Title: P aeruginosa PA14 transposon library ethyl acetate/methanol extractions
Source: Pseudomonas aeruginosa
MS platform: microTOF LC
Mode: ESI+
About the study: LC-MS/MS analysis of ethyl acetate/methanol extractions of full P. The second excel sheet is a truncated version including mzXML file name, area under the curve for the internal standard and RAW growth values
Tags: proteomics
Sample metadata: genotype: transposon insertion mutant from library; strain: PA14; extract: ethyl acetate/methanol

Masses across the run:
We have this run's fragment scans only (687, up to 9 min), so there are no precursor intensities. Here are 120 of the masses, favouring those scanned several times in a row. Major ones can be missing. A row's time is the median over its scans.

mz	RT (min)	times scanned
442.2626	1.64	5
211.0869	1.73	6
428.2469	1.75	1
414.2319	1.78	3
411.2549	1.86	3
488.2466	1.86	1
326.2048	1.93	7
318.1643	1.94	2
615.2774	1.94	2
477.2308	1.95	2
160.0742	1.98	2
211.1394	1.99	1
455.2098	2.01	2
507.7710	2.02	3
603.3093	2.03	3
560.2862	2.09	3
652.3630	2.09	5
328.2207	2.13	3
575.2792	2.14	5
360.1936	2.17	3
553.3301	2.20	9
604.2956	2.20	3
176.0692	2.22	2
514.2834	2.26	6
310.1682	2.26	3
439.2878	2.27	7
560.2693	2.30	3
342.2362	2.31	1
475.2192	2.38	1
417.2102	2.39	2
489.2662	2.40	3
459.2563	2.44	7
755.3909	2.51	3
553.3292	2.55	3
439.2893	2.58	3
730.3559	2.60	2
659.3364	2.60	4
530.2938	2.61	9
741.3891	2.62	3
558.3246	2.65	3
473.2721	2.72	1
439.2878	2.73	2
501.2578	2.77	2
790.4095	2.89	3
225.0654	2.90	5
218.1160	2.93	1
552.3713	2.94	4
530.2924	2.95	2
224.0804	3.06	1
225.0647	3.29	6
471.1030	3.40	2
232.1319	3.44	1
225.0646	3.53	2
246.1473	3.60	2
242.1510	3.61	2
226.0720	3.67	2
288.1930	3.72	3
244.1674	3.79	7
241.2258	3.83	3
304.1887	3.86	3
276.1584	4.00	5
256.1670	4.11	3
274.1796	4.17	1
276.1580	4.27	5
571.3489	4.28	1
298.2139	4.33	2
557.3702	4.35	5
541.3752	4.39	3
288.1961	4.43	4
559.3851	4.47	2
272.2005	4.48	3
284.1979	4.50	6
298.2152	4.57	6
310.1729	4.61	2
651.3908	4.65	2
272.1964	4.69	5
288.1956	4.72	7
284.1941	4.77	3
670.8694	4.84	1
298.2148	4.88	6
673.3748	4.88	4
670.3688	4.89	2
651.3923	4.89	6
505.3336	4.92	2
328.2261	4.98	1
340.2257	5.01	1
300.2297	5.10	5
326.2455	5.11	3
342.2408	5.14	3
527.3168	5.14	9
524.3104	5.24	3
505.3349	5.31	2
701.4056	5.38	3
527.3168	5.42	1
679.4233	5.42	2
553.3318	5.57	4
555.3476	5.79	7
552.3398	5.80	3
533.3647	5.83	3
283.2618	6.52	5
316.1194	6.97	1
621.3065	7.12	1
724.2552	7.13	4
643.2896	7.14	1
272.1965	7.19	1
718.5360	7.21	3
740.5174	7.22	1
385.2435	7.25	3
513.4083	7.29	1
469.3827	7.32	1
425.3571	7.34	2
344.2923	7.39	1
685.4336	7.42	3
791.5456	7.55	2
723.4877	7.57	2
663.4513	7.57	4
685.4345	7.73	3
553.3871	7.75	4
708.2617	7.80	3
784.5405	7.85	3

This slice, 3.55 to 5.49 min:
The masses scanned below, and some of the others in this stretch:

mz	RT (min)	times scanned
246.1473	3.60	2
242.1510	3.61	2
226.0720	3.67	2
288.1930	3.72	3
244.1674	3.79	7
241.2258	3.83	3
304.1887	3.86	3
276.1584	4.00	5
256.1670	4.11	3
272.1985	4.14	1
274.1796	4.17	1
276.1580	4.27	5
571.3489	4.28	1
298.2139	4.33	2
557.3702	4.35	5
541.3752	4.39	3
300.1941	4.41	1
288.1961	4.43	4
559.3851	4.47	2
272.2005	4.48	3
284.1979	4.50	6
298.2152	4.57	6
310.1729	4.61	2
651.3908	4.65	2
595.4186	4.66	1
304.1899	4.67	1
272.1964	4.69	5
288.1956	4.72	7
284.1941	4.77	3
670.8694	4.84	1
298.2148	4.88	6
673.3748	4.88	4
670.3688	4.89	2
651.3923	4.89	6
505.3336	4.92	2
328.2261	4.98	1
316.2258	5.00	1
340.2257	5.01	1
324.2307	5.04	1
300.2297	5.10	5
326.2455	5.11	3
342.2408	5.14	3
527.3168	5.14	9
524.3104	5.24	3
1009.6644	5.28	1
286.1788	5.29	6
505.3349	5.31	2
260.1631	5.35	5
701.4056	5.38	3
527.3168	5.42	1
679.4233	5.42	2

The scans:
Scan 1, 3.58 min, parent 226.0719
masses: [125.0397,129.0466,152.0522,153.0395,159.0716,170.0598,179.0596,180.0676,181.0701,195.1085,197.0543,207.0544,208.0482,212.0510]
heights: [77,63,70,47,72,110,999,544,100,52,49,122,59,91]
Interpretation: [M+H]+ of C13H8N2O2, probably phenazine-1-carboxylic acid, O=C(O)c1cccc2nc3ccccc3nc12. What was isolated is the M+1 isotope of that ion. Confidence 0.76.

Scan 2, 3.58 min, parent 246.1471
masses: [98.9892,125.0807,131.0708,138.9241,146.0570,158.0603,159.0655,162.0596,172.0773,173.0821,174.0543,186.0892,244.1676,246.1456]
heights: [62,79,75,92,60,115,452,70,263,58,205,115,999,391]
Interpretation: Likely formula C15H19NO2 ([M+H]+, ion C15H20NO2+). Much of the strong signal is not assigned to this ion.

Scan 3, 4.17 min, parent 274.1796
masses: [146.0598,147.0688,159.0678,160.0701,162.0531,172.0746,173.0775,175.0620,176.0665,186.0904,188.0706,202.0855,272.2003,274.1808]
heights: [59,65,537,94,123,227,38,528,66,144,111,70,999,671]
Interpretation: Likely formula C17H23NO2 ([M+H]+, ion C17H24NO2+). Confidence 0.97. Class: Quinolines and derivatives.
Ranked candidates for C17H23NO2 [M+H]+: 1-hydroxy-2-octylquinolin-4-one, CCCCCCCCc1cc(=O)c2ccccc2n1O: 11% | 3-hydroxy-2-octyl-1H-quinolin-4-one, CCCCCCCCc1nc2ccccc2c(O)c1O (in silico): 11% | 2-heptyl-1-methoxy-4(1H)-quinolinone, CCCCCCCc1cc(=O)c2ccccc2n1OC: 7% | CCCCCCCc1[nH]c2ccccc2c(=O)c1OC (in silico): 3% | none of these: 68%
Annotated peaks: 146.0598 C9H8NO+ | 162.0531 C9H8NO2+ | 172.0746 C11H10NO+ | 186.0904 C12H12NO+ | 188.0706 C11H10NO2+ | 202.0855 C12H12NO2+ | 274.1808 C17H24NO2+ (precursor)

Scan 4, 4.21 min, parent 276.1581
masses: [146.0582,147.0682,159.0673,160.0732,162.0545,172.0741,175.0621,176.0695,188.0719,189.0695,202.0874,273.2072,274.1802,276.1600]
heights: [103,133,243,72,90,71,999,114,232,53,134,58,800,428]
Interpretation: Likely formula C16H21NO3 ([M+H]+, ion C16H22NO3+). Confidence 0.87.
Ranked candidates: 2-heptyl-1,3-dihydroxyquinolin-4-one, CCCCCCCc1c(O)c(=O)c2ccccc2n1O as [M+H]+: 14% | 1-hydroxy-2-(7-hydroxyheptyl)quinolin-1-ium-4-ol, OCCCCCCCc1cc(O)c2ccccc2[n+]1O as [M+H]+: 11% | 3-hydroxy-2-(7-hydroxyheptyl)-1H-quinolin-4-one, OCCCCCCCc1nc2ccccc2c(O)c1O as [M+H]+ (in silico): 11% | none of these: 64%
Annotated peaks: 146.0582 C9H8NO+ | 162.0545 C9H8NO2+ | 172.0741 C11H10NO+ | 176.0695 C10H10NO2+ | 188.0719 C11H10NO2+ | 202.0874 C12H12NO2+ | 276.1600 C16H22NO3+ (precursor)

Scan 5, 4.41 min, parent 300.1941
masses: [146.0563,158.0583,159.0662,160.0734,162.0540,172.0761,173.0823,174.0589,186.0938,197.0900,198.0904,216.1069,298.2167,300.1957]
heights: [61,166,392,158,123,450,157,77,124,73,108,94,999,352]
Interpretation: Likely formula C19H25NO2 ([M+H]+, ion C19H26NO2+). Confidence 0.96. Class: Quinolines and derivatives.
Ranked candidates for C19H25NO2 [M+H]+: 1-hydroxy-3-methyl-2-[(E)-non-2-enyl]quinolin-4-one, CCCCCCC=CCc1c(C)c(=O)c2ccccc2n1O: 13% | CCCCCCCCC=Cc1cc(=O)c2ccccc2n1O (in silico): 10% | none of these: 77%
Annotated peaks: 158.0583 C10H8NO+ | 162.0540 C9H8NO2+ | 172.0761 C11H10NO+ | 198.0904 C13H12NO+ | 300.1957 C19H26NO2+ (precursor)

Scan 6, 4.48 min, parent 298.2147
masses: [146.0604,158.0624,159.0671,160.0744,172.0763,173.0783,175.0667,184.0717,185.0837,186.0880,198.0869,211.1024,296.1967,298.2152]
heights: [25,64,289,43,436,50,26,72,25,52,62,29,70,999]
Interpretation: [M+H]+ of C20H27NO; a weak lead is CCCCCCCCC=CCc1cc(=O)c2ccccc2[nH]1 or something close to it. Confidence 0.50. Class: Quinolines and derivatives.
Annotated peaks: 146.0604 C9H8NO+ | 160.0744 C10H10NO+ | 172.0763 C11H10NO+ | 298.2152 C20H28NO+ (precursor)

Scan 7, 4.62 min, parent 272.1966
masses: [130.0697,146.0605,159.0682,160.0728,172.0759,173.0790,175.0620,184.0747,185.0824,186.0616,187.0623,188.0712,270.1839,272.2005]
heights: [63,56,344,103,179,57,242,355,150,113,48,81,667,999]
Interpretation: Probably not a sample metabolite as such: magnesium adduct ion, MgC13H27N3Na+. This scan alone may not settle the call. Confidence 0.50.

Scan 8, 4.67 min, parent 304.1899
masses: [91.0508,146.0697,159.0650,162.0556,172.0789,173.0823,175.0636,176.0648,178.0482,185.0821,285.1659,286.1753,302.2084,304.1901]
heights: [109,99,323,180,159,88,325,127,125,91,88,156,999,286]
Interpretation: Ion formula C18H26NO3+; adduct and structure open. Much of the strong signal is not assigned to this ion.

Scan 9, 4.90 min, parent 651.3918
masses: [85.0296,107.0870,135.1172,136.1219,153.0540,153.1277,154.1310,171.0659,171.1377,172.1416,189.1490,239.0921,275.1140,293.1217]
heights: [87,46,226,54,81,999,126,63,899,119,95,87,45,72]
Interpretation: [M+H]+ of C32H58O13; a weak lead is Rha-Rha-C10-C10, CCCCCCCC(CC(=O)O)OC(=O)CC(CCCCCCC)OC1OC(C)C(O)C(O)C1OC1OC(C)C(O)C(O)C1O or something close to it. Confidence 0.62. Class: Fatty Acyls.
Annotated peaks: 85.0296 C4H5O2+ | 107.0870 C8H11+ | 135.1172 C10H15+ | 153.0540 C8H9O3+ | 153.1277 C10H17O+ | 171.0659 C8H11O4+ | 171.1377 C10H19O2+ | 189.1490 C10H21O3+ | 239.0921 C12H15O5+ | 275.1140 C12H19O7+ | 293.1217 C12H21O8+

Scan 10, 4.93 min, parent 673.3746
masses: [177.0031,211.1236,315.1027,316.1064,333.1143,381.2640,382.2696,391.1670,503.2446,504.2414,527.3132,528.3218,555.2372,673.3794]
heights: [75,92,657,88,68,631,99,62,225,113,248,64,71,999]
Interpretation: Appears at about the same time as scan 9, and the two masses fit one molecule, C32H58O13, as [M+H]+ there and [M+Na]+ here. That would make the ion C32H58NaO13+.
Ranked candidates for C32H58O13 [M+Na]+: Rha-Rha-C10-C10, CCCCCCCC(CC(=O)O)OC(=O)CC(CCCCCCC)OC1OC(C)C(O)C(O)C1OC1OC(C)C(O)C(O)C1O: 35% | CCCCCCCC(CC(=O)O)OC(=O)CC(CCCCCCC)OC1OC(C)C(O)C(OC2OC(C)C(O)C(O)C2O)C1O: 3% | CCCCCCCC(CC(=O)O)OC(=O)CC(CCCCCCC)OC1(OC2OC(C)C(O)C(O)C2O)COC(C)C(O)C1O: 3% | none of these: 59%
Annotated peaks: 177.0031 C5H5O7+ | 527.3132 C26H48NaO9+ | 673.3794 C32H58NaO13+ (precursor)

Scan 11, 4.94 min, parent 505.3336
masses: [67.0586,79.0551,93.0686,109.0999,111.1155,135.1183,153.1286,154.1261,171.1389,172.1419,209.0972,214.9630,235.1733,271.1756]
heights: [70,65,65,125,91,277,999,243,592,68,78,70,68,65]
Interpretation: [M+H]+ of C26H48O9; probably Rha-C10-C10, CCCCCCCC(CC(=O)O)OC(=O)CC(CCCCCCC)OC1OC(C)C(O)C(O)C1O or a near isomer. Confidence 0.76. Class: Fatty Acyls.
Annotated peaks: 79.0551 C6H7+ | 93.0686 C7H9+ | 109.0999 C8H13+ | 111.1155 C8H15+ | 135.1183 C10H15+ | 153.1286 C10H17O+ | 171.1389 C10H19O2+ | 209.0972 C15H13O+

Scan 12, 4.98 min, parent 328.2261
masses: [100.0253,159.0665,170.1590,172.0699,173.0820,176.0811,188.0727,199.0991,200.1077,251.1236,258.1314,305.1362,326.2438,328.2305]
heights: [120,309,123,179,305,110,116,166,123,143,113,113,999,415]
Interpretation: Best ion formula, uncertain: C21H30NO2+. This scan alone may not settle the call.

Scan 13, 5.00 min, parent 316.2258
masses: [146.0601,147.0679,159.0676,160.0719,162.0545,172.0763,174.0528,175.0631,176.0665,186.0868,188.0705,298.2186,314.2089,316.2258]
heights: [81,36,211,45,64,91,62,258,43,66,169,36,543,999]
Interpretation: Likely formula C20H29NO2 ([M+H]+, ion C20H30NO2+). Confidence 0.98. Class: Quinolines and derivatives.
Ranked candidates for C20H29NO2 [M+H]+: 1-hydroxy-2-undecylquinolin-4-one, CCCCCCCCCCCc1cc(=O)c2ccccc2n1O: 50% | 3-hydroxy-2-undecyl-1H-quinolin-4-one, CCCCCCCCCCCc1[nH]c2ccccc2c(=O)c1O: 7% | 2-decyl-1-hydroxy-3-methylquinolin-4-one, CCCCCCCCCCc1c(C)c(=O)c2ccccc2n1O: 4% | none of these: 39%
Annotated peaks: 146.0601 C9H8NO+ | 162.0545 C9H8NO2+ | 172.0763 C11H10NO+ | 174.0528 C10H8NO2+ | 188.0705 C11H10NO2+ | 298.2186 C20H28NO+ | 316.2258 C20H30NO2+ (precursor)

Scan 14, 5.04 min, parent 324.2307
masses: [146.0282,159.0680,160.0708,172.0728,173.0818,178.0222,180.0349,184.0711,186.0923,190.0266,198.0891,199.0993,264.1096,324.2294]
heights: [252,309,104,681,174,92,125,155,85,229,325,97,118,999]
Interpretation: Best ion formula, uncertain: C22H30NO+. This scan alone may not settle the call.

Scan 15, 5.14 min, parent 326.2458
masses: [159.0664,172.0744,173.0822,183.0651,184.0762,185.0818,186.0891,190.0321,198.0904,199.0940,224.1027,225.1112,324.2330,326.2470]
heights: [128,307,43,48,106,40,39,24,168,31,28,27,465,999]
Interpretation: Likely formula C22H31NO ([M+H]+, ion C22H32NO+). Confidence 0.98. Class: Quinolines and derivatives.
Annotated peaks: 172.0744 C11H10NO+ | 184.0762 C12H10NO+ | 198.0904 C13H12NO+ | 326.2470 C22H32NO+ (precursor)

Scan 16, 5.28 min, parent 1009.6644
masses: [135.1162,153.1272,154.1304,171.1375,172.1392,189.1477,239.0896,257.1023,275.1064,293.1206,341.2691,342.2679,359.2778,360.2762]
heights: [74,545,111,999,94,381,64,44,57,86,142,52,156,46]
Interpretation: Best ion formula, uncertain: C52H97O18+. Confidence 0.71.
Annotated peaks: 135.1162 C10H15+ | 153.1272 C10H17O+ | 171.1375 C10H19O2+ | 189.1477 C10H21O3+ | 239.0896 C12H15O5+ | 257.1023 C12H17O6+ | 275.1064 C19H15O2+ | 341.2691 C20H37O4+ | 359.2778 C20H39O5+

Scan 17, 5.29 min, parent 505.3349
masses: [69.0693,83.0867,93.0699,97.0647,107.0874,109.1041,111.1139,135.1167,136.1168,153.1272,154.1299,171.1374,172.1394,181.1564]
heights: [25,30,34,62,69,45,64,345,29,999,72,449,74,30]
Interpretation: [M+H]+ of C26H48O9; probably Rha-C10-C10, CCCCCCCC(CC(=O)O)OC(=O)CC(CCCCCCC)OC1OC(C)C(O)C(O)C1O or a near isomer. Confidence 0.78. Class: Fatty Acyls.
Annotated peaks: 97.0647 C6H9O+ | 107.0874 C8H11+ | 135.1167 C10H15+ | 153.1272 C10H17O+ | 171.1374 C10H19O2+

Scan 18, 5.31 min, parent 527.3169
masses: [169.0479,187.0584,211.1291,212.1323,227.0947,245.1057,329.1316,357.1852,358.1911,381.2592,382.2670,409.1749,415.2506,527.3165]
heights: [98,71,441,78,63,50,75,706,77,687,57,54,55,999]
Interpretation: [M+Na]+ of C26H48O9; probably Rha-C10-C10, CCCCCCCC(CC(=O)O)OC(=O)CC(CCCCCCC)OC1OC(C)C(O)C(O)C1O or a near isomer. Confidence 0.78. Class: Fatty Acyls.
Annotated peaks: 211.1291 C10H20NaO3+ | 357.1852 C16H30NaO7+ | 381.2592 C20H38NaO5+ | 527.3165 C26H48NaO9+ (precursor)

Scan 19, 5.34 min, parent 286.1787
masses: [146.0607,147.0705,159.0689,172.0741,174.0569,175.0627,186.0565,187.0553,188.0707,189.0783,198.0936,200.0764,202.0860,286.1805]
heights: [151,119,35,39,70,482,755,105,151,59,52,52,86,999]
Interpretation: Probably not a sample metabolite as such: calcium adduct ion, CaC15H29NNa+. Confidence 0.79.

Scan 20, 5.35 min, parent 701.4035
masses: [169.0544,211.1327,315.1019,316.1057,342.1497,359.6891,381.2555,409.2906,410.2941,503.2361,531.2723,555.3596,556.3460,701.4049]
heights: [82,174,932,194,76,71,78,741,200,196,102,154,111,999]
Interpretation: Best ion formula, uncertain: C34H62NaO13+. This scan alone may not settle the call. Confidence 0.70.
Annotated peaks: 531.2723 C24H44NaO11+ | 701.4049 C34H62NaO13+ (precursor)

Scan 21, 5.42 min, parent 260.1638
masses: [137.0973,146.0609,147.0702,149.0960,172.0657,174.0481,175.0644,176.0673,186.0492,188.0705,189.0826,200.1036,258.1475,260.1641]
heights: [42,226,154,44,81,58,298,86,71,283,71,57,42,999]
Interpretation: [M+H]+ of C16H21NO2, probably 2-heptyl-3-hydroxy-4(1H)-Quinolone, CCCCCCCc1nc2ccccc2c(O)c1O. Confidence 0.79. Class: Quinolines and derivatives.
Ranked candidates for C16H21NO2 [M+H]+: 2-heptyl-3-hydroxy-4(1H)-Quinolone, CCCCCCCc1nc2ccccc2c(O)c1O: 79% | none of these: 21%
Annotated peaks: 137.0973 C9H13O+ | 146.0609 C9H8NO+ | 149.0960 C10H13O+ | 188.0705 C11H10NO2+ (piece *CCc1nc2ccccc2c(O)c1O) | 260.1641 C16H22NO2+ (precursor)

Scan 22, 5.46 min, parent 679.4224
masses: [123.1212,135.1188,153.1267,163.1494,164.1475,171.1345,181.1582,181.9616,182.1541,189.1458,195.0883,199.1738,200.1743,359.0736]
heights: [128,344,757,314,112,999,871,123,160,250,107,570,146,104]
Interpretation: Best ion formula, uncertain: C34H63O13+. This scan alone may not settle the call. Much of the strong signal is not assigned to this ion.

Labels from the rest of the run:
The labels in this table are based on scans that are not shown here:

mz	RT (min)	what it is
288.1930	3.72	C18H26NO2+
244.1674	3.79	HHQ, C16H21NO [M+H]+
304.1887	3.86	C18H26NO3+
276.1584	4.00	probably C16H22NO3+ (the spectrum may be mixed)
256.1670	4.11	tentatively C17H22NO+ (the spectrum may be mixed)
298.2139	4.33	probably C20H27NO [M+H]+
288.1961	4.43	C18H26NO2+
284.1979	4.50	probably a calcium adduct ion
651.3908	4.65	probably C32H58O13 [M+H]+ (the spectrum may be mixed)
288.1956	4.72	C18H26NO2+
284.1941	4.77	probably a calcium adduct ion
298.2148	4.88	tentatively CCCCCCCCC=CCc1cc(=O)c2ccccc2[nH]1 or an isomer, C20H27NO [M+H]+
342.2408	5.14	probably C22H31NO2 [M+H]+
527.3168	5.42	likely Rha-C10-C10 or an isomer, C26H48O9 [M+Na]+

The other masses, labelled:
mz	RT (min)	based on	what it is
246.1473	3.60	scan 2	probably C15H19NO2 [M+H]+ (the spectrum may be mixed)
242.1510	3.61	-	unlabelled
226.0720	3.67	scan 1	perhaps an isotope peak of C13H9N2O2+
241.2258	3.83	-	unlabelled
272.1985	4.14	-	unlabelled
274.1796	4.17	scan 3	probably C17H23NO2 [M+H]+
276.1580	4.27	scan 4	probably C16H21NO3 [M+H]+
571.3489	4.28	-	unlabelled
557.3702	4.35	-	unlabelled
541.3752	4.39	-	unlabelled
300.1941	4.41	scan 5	probably C19H25NO2 [M+H]+
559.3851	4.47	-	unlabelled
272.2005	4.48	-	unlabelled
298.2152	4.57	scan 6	tentatively CCCCCCCCC=CCc1cc(=O)c2ccccc2[nH]1 or an isomer, C20H27NO [M+H]+
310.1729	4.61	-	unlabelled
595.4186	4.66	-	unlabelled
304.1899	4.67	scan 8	probably C18H26NO3+ (the spectrum may be mixed)
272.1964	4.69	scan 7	probably a magnesium adduct ion
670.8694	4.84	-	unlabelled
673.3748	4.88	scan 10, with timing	probably [M+Na]+ of the molecule that gives 651.3923 (tentatively Rha-Rha-C10-C10 or an isomer)
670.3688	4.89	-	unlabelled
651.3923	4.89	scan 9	tentatively Rha-Rha-C10-C10 or an isomer, C32H58O13 [M+H]+
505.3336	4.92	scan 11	likely Rha-C10-C10 or an isomer, C26H48O9 [M+H]+
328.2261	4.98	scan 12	tentatively C21H30NO2+
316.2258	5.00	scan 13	probably C20H29NO2 [M+H]+
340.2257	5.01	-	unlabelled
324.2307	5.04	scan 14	tentatively C22H30NO+
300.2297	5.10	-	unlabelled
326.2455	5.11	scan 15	probably C22H31NO [M+H]+
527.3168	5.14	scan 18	likely Rha-C10-C10 or an isomer, C26H48O9 [M+Na]+
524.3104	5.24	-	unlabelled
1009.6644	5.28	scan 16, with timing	probably [2M+H]+ of the molecule that gives 505.3349 (likely Rha-C10-C10 or an isomer)
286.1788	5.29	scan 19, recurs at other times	probably a calcium adduct ion (perhaps background, or a peak's tail)
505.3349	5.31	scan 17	likely Rha-C10-C10 or an isomer, C26H48O9 [M+H]+
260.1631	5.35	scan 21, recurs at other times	likely 2-heptyl-3-hydroxy-4(1H)-Quinolone, C16H21NO2 [M+H]+ (perhaps background, or a peak's tail)
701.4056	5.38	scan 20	tentatively C34H62NaO13+
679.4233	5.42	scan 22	tentatively C34H63O13+ (the spectrum may be mixed)

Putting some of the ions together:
- At 4.89 min, 2 masses probably come from one molecule, tentatively Rha-Rha-C10-C10 or an isomer (C32H58O13): 651.3923 [M+H]+ and 673.3748 [M+Na]+.
- At 5.31 min, 2 masses probably come from one molecule, likely Rha-C10-C10 or an isomer (C26H48O9): 505.3349 [M+H]+ and 1009.6644 [2M+H]+.